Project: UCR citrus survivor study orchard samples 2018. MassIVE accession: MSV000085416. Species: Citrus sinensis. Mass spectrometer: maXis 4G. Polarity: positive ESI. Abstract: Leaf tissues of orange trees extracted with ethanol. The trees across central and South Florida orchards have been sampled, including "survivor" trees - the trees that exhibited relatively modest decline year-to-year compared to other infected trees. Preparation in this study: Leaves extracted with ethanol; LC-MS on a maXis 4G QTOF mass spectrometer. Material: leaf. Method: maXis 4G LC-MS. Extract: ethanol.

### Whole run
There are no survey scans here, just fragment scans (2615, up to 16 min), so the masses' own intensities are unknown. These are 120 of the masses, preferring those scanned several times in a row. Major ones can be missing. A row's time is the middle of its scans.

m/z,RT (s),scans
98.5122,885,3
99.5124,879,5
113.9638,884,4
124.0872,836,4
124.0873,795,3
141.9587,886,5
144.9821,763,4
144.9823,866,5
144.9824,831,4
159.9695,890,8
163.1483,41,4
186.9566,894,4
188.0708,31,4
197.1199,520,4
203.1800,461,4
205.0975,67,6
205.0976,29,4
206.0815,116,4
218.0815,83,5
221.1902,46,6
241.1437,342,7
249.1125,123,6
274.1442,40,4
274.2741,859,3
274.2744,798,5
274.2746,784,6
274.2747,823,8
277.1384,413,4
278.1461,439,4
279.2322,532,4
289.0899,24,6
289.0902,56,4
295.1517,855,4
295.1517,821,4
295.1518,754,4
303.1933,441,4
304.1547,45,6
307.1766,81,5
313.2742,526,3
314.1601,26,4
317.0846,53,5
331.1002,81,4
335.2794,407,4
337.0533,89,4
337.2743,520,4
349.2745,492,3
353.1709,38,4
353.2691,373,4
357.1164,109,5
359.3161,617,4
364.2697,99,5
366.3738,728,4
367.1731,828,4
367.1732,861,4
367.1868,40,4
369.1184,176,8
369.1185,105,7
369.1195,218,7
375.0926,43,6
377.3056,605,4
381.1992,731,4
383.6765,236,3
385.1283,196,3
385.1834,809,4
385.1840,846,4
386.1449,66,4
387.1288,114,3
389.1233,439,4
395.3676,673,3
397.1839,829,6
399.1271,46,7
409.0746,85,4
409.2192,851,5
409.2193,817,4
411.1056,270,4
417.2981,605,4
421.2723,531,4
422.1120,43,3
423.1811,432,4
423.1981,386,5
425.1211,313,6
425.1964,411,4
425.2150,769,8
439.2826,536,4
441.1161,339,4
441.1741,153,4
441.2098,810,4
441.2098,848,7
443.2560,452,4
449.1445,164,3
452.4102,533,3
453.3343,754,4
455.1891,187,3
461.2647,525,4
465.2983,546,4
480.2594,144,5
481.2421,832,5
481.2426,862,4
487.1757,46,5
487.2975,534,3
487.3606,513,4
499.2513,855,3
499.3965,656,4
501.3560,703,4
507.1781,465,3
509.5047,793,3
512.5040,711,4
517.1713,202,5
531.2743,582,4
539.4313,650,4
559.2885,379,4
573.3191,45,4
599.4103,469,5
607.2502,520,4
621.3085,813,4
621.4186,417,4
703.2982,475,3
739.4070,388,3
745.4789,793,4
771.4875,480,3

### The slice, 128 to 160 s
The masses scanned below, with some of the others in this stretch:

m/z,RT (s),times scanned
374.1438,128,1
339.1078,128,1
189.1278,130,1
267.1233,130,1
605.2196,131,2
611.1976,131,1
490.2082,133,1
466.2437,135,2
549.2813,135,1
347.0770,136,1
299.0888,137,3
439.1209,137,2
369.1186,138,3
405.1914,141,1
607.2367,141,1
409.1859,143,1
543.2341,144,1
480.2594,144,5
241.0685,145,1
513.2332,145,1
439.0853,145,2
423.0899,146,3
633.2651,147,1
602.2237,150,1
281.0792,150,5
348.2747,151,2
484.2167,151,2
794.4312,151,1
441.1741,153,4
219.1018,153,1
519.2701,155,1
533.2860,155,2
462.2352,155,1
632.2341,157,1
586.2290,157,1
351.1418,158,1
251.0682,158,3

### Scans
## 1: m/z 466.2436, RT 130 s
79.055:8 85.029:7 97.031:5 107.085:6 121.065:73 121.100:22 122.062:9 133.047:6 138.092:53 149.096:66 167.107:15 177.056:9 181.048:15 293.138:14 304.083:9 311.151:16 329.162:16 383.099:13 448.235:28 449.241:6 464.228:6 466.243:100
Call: Likely formula C24H35NO8 ([M+H]+, ion C24H36NO8+). (p = 0.92).
Peak assignments:
- 466.243: C24H36NO8+ precursor
- 329.162: C19H23NO4+•
- 293.138: C16H21O5+
- 177.056: C10H9O3+
- 167.107: C10H15O2+
- 149.096: C10H13O+
- 138.092: C8H12NO+
- 121.100: C9H13+
- 121.065: C8H9O+
- 107.085: C8H11+
- 85.029: C4H5O2+
- 79.055: C6H7+

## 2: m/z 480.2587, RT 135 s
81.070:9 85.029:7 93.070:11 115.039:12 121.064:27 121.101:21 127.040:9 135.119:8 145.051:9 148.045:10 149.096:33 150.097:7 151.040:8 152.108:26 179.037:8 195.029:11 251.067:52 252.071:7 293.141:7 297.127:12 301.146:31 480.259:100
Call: Likely formula C25H37NO8 ([M+H]+, ion C25H38NO8+). This scan alone may not settle the call. (p = 0.80).
Peak assignments:
- 480.259: C25H38NO8+ precursor
- 195.029: C9H7O5+
- 151.040: C8H7O3+
- 149.096: C10H13O+
- 145.051: C6H9O4+
- 127.040: C6H7O3+
- 121.101: C9H13+
- 121.064: C8H9O+
- 115.039: C5H7O3+
- 93.070: C7H9+
- 85.029: C4H5O2+
- 81.070: C6H9+

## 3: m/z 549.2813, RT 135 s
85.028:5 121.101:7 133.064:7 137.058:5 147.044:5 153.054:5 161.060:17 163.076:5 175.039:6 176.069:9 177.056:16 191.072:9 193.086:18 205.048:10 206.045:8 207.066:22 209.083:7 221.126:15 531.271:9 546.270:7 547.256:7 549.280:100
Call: Losses from the precursor: H2O to 531.271. By mass alone: 153.054 C8H9O3+, 121.101 C9H13+, 85.028 C4H5O2+. Formula: undetermined. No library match.

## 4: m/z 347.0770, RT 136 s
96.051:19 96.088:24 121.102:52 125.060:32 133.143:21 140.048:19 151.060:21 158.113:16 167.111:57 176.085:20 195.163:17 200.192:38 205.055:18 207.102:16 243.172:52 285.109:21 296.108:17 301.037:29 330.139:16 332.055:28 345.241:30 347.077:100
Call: The ion is C17H15O8+. This scan alone may not settle the call. Much of the strong signal is not assigned to this ion.

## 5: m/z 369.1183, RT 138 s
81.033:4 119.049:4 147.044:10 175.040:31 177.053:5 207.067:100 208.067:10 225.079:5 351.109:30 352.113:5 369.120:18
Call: The ion is C17H21O9+. This scan alone may not settle the call.

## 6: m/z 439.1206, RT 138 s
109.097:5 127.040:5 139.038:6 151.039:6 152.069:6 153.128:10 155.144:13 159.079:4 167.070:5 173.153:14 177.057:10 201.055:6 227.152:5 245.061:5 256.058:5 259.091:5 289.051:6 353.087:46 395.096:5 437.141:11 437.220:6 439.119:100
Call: Likely formula C18H24O11 ([M+Na]+, ion C18H24NaO11+). (p = 0.87). Class: Tannins. This scan alone may not settle the call.
Peak assignments:
- 439.119: C18H24NaO11+ precursor
- 395.096: C16H20NaO10+ loss of C2H4O
- 353.087: C16H17O9+
- 256.058: C11H12O7+•
- 201.055: C12H9O3+
- 173.153: C10H21O2+
- 167.070: C9H11O3+
- 159.079: C9H12NaO+
- 153.128: C10H17O+
- 151.039: C8H7O3+
- 127.040: C6H7O3+
Possible structures for C18H24O11 [M+Na]+ (probability):
- COc1cc(C(=O)OCC2OC(OC(C)(C)C(=O)O)C(O)C(O)C2O)ccc1O (in silico) 0.17
- none of these 0.83

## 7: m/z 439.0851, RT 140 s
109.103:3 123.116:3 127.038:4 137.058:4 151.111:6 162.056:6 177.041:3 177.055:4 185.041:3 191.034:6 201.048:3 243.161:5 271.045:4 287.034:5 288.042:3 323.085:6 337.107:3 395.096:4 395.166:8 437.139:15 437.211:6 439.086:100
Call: Ion formula probably C17H20NaO12+. This scan alone may not settle the call.

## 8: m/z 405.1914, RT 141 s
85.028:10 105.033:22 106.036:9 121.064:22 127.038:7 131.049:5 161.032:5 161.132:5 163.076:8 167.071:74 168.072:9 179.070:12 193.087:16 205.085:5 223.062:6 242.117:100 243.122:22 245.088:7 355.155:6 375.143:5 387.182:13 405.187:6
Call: Likely formula C22H28O7 ([M+H]+, ion C22H29O7+).

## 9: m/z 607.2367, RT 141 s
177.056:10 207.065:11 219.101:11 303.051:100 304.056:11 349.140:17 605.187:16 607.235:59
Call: Ion formula probably C28H40NaO13+. This scan alone may not settle the call. (p = 0.69).
Peak assignments:
- 607.235: C28H40NaO13+ precursor
- 349.140: C20H22NaO4+
- 303.051: C15H11O7+
- 219.101: C13H15O3+
- 207.065: C11H11O4+
Possible structures for C28H40O13 [M+Na]+ (probability):
- COc1cc(CC(CO)C(COC2OC(CO)C(O)C(O)C2O)Cc2cc(OC)c(O)c(OC)c2)cc(OC)c1O 0.12
- COc1cc(CC(CO)C(CO)Cc2cc(OC)c(OC3OC(CO)C(O)C(O)C3O)c(OC)c2)cc(OC)c1O 0.07
- none of these 0.81

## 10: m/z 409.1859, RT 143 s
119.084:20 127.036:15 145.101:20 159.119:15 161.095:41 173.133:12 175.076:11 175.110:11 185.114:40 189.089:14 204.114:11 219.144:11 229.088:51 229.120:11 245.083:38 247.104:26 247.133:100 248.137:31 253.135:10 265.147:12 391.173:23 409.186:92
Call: The ion is C21H29O8+. This scan alone may not settle the call.

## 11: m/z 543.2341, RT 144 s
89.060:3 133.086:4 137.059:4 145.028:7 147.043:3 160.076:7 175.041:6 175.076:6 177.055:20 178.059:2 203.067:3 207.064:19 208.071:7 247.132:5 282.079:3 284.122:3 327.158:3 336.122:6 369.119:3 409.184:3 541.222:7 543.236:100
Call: Ion formula probably C28H35N2O9+. This scan alone may not settle the call. (p = 0.75).
Peak assignments:
- 543.236: C28H35N2O9+ precursor
- 369.119: C17H21O9+
- 336.122: C20H18NO4+
- 327.158: C20H23O4+
- 282.079: C19H10N2O+•
- 247.132: C15H19O3+
- 207.064: C11H11O4+
- 177.055: C10H9O3+
- 175.076: C11H11O2+
- 160.076: C10H10NO+
- 145.028: C9H5O2+
- 137.059: C8H9O2+
- 133.086: C6H13O3+
- 89.060: C4H9O2+

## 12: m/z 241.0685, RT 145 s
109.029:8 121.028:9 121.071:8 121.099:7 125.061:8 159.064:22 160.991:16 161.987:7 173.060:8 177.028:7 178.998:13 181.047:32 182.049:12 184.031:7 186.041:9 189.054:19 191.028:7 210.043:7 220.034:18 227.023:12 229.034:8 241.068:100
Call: Likely formula C9H14O6 ([M+Na]+, ion C9H14NaO6+).

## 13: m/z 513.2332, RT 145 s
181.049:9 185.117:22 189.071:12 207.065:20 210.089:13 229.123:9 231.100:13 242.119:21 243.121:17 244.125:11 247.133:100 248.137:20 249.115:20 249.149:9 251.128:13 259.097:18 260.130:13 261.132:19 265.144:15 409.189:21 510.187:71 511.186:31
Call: Ion formula probably C25H37O11+. This scan alone may not settle the call.

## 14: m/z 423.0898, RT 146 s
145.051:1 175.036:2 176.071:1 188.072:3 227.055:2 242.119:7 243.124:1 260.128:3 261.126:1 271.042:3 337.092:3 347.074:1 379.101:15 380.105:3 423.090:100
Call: Likely formula C17H20O11 ([M+Na]+, ion C17H20NaO11+). (p = 0.98).
Peak assignments:
- 423.090: C17H20NaO11+ precursor
- 379.101: C16H20NaO9+ loss of CO2
- 347.074: C15H16NaO8+ loss of C2H4O3
- 337.092: C16H17O8+ loss of CH3NaO3
- 271.042: C9H12NaO8+
- 227.055: C10H11O6+
- 175.036: C8H8NaO3+

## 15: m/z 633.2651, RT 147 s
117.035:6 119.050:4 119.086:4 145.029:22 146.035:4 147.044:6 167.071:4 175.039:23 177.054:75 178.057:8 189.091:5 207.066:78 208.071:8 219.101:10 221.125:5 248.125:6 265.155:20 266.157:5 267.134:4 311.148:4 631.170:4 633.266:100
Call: Likely formula C31H40N2O12 ([M+H]+, ion C31H41N2O12+). (p = 0.95).
Peak assignments:
- 633.266: C31H41N2O12+ precursor
- 311.148: C16H23O6+
- 267.134: C13H19N2O4+
- 265.155: C14H21N2O3+
- 219.101: C13H15O3+
- 207.066: C11H11O4+
- 189.091: C12H13O2+
- 177.054: C10H9O3+
- 175.039: C10H7O3+
- 167.071: C9H11O3+
- 147.044: C9H7O2+
- 145.029: C9H5O2+
- 119.086: C9H11+
- 119.050: C8H7O+

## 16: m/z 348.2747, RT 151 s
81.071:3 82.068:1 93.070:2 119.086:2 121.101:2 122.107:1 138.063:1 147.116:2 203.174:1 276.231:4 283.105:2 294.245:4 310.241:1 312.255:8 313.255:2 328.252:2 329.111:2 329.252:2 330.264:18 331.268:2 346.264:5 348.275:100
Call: Ion formula probably C18H38NO5+. This scan alone may not settle the call.

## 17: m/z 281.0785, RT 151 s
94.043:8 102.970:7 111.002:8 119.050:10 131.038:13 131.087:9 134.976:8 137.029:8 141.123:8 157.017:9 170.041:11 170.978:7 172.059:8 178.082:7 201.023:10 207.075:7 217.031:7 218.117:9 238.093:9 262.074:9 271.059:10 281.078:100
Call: Ion formula probably C15H14NaO4+. This scan alone may not settle the call.

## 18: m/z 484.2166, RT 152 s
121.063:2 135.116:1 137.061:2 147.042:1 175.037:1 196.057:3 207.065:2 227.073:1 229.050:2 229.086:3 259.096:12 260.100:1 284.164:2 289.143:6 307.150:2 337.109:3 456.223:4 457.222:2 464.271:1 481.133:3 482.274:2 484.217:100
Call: Likely formula C22H31N5O6 ([M+Na]+, ion C22H31N5NaO6+). Another ion of the same compound would help confirm this. (p = 0.79).
Peak assignments:
- 484.217: C22H31N5NaO6+ precursor
- 456.223: C21H31N5NaO5+ loss of CO
- 307.150: C13H22N3NaO4+•
- 284.164: C18H22NO2+
- 229.086: C14H13O3+
- 227.073: C17H9N+•
- 196.057: C7H11NNaO4+
- 175.037: C8H8NaO3+
- 147.042: C7H8NaO2+
- 121.063: C6H10NaO+

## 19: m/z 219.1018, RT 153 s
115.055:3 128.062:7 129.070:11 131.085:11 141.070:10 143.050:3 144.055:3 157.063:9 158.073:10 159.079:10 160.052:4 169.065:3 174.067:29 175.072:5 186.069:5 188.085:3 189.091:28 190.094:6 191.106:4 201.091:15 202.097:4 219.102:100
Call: The ion is C13H15O3+. (p = 1.00).
Peak assignments:
- 219.102: C13H15O3+ precursor
- 201.091: C13H13O2+ loss of H2O
- 191.106: C12H15O2+ loss of CO
- 189.091: C12H13O2+ loss of CH2O
- 174.067: C11H10O2+•
- 169.065: C12H9O+
- 160.052: C10H8O2+•
- 158.073: C11H10O+•
- 143.050: C10H7O+ loss of C3H8O2
- 141.070: C11H9+ loss of C2H6O3
- 131.085: C10H11+ loss of C3H4O3
- 129.070: C10H9+ loss of C3H6O3
- 128.062: C10H8+•
- 115.055: C9H7+

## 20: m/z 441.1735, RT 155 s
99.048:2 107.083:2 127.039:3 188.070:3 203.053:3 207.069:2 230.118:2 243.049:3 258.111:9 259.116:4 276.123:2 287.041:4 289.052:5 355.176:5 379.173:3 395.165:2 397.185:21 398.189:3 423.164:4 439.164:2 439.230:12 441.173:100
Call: Likely formula C19H30O10 ([M+Na]+, ion C19H30NaO10+).

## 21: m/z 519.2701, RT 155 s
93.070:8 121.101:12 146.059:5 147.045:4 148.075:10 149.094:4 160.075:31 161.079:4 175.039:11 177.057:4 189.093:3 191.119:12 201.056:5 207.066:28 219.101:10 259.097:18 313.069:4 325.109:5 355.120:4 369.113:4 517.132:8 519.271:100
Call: Likely formula C27H38N2O8 ([M+H]+, ion C27H39N2O8+). This scan alone may not settle the call. (p = 0.72).
Peak assignments:
- 519.271: C27H39N2O8+ precursor
- 259.097: C15H15O4+
- 219.101: C13H15O3+
- 207.066: C11H11O4+
- 191.119: C11H15N2O+
- 177.057: C13H7N+•
- 175.039: C10H7O3+
- 160.075: C10H10NO+
- 148.075: C9H10NO+
- 147.045: C9H7O2+
- 146.059: C9H8NO+
- 121.101: C9H13+
- 93.070: C7H9+

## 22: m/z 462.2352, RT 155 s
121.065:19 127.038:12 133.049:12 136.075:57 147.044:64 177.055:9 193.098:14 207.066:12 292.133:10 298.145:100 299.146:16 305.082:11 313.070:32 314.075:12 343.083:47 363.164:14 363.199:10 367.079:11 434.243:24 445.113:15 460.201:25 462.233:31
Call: Appears at about the same time as scan 18, and the two masses fit one molecule, C22H31N5O6, as [M+Na]+ there and [M+H]+ here. So this ion is probably C22H32N5O6+.
Peak assignments:
- 462.233: C22H32N5O6+ precursor
- 298.145: C18H20NO3+
- 292.133: C19H18NO2+
- 193.098: C10H13N2O2+
- 177.055: C10H9O3+
- 147.044: C9H7O2+
- 136.075: C8H10NO+
- 133.049: C5H9O4+
- 127.038: C6H7O3+
- 121.065: C8H9O+

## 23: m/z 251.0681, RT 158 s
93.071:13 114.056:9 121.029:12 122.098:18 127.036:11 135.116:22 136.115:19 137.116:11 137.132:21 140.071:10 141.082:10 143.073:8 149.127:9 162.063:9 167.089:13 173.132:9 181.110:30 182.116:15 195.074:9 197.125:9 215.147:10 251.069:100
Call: Formula: undetermined. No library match.

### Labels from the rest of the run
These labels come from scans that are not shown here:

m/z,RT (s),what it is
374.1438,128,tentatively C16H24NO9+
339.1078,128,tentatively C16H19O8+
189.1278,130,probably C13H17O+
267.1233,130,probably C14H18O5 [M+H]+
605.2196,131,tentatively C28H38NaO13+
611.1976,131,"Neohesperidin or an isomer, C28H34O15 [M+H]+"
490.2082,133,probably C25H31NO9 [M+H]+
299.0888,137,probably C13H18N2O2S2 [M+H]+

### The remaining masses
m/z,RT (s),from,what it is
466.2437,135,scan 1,probably C24H35NO8 [M+H]+
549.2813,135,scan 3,unknown
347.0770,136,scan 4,probably C17H15O8+ (the spectrum may be mixed)
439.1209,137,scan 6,probably C18H24O11 [M+Na]+
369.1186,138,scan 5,probably C17H21O9+
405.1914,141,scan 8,probably C22H28O7 [M+H]+
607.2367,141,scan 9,tentatively C28H40NaO13+
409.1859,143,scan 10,probably C21H29O8+
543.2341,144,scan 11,tentatively C28H35N2O9+
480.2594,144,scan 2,probably C25H37NO8 [M+H]+
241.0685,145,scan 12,probably C9H14O6 [M+Na]+
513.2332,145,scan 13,tentatively C25H37O11+
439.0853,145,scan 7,tentatively C17H20NaO12+
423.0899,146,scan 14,probably C17H20O11 [M+Na]+
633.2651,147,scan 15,probably C31H40N2O12 [M+H]+
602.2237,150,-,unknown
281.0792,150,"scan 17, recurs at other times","tentatively C15H14NaO4+ (perhaps background, or a peak's tail)"
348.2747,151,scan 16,tentatively C18H38NO5+
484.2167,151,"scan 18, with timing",probably [M+Na]+ of the molecule that gives 462.2352 (C22H31N5O6)
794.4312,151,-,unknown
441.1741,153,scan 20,probably C19H30O10 [M+Na]+
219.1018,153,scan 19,C13H15O3+
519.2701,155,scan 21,probably C27H38N2O8 [M+H]+
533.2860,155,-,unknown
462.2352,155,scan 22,probably C22H31N5O6 [M+H]+
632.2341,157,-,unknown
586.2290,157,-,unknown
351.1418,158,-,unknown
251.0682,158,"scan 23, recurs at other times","unknown (perhaps background, or a peak's tail)"

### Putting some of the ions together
- At 155 s, 2 masses probably come from one molecule, C22H31N5O6: 462.2352 [M+H]+ and 484.2167 [M+Na]+.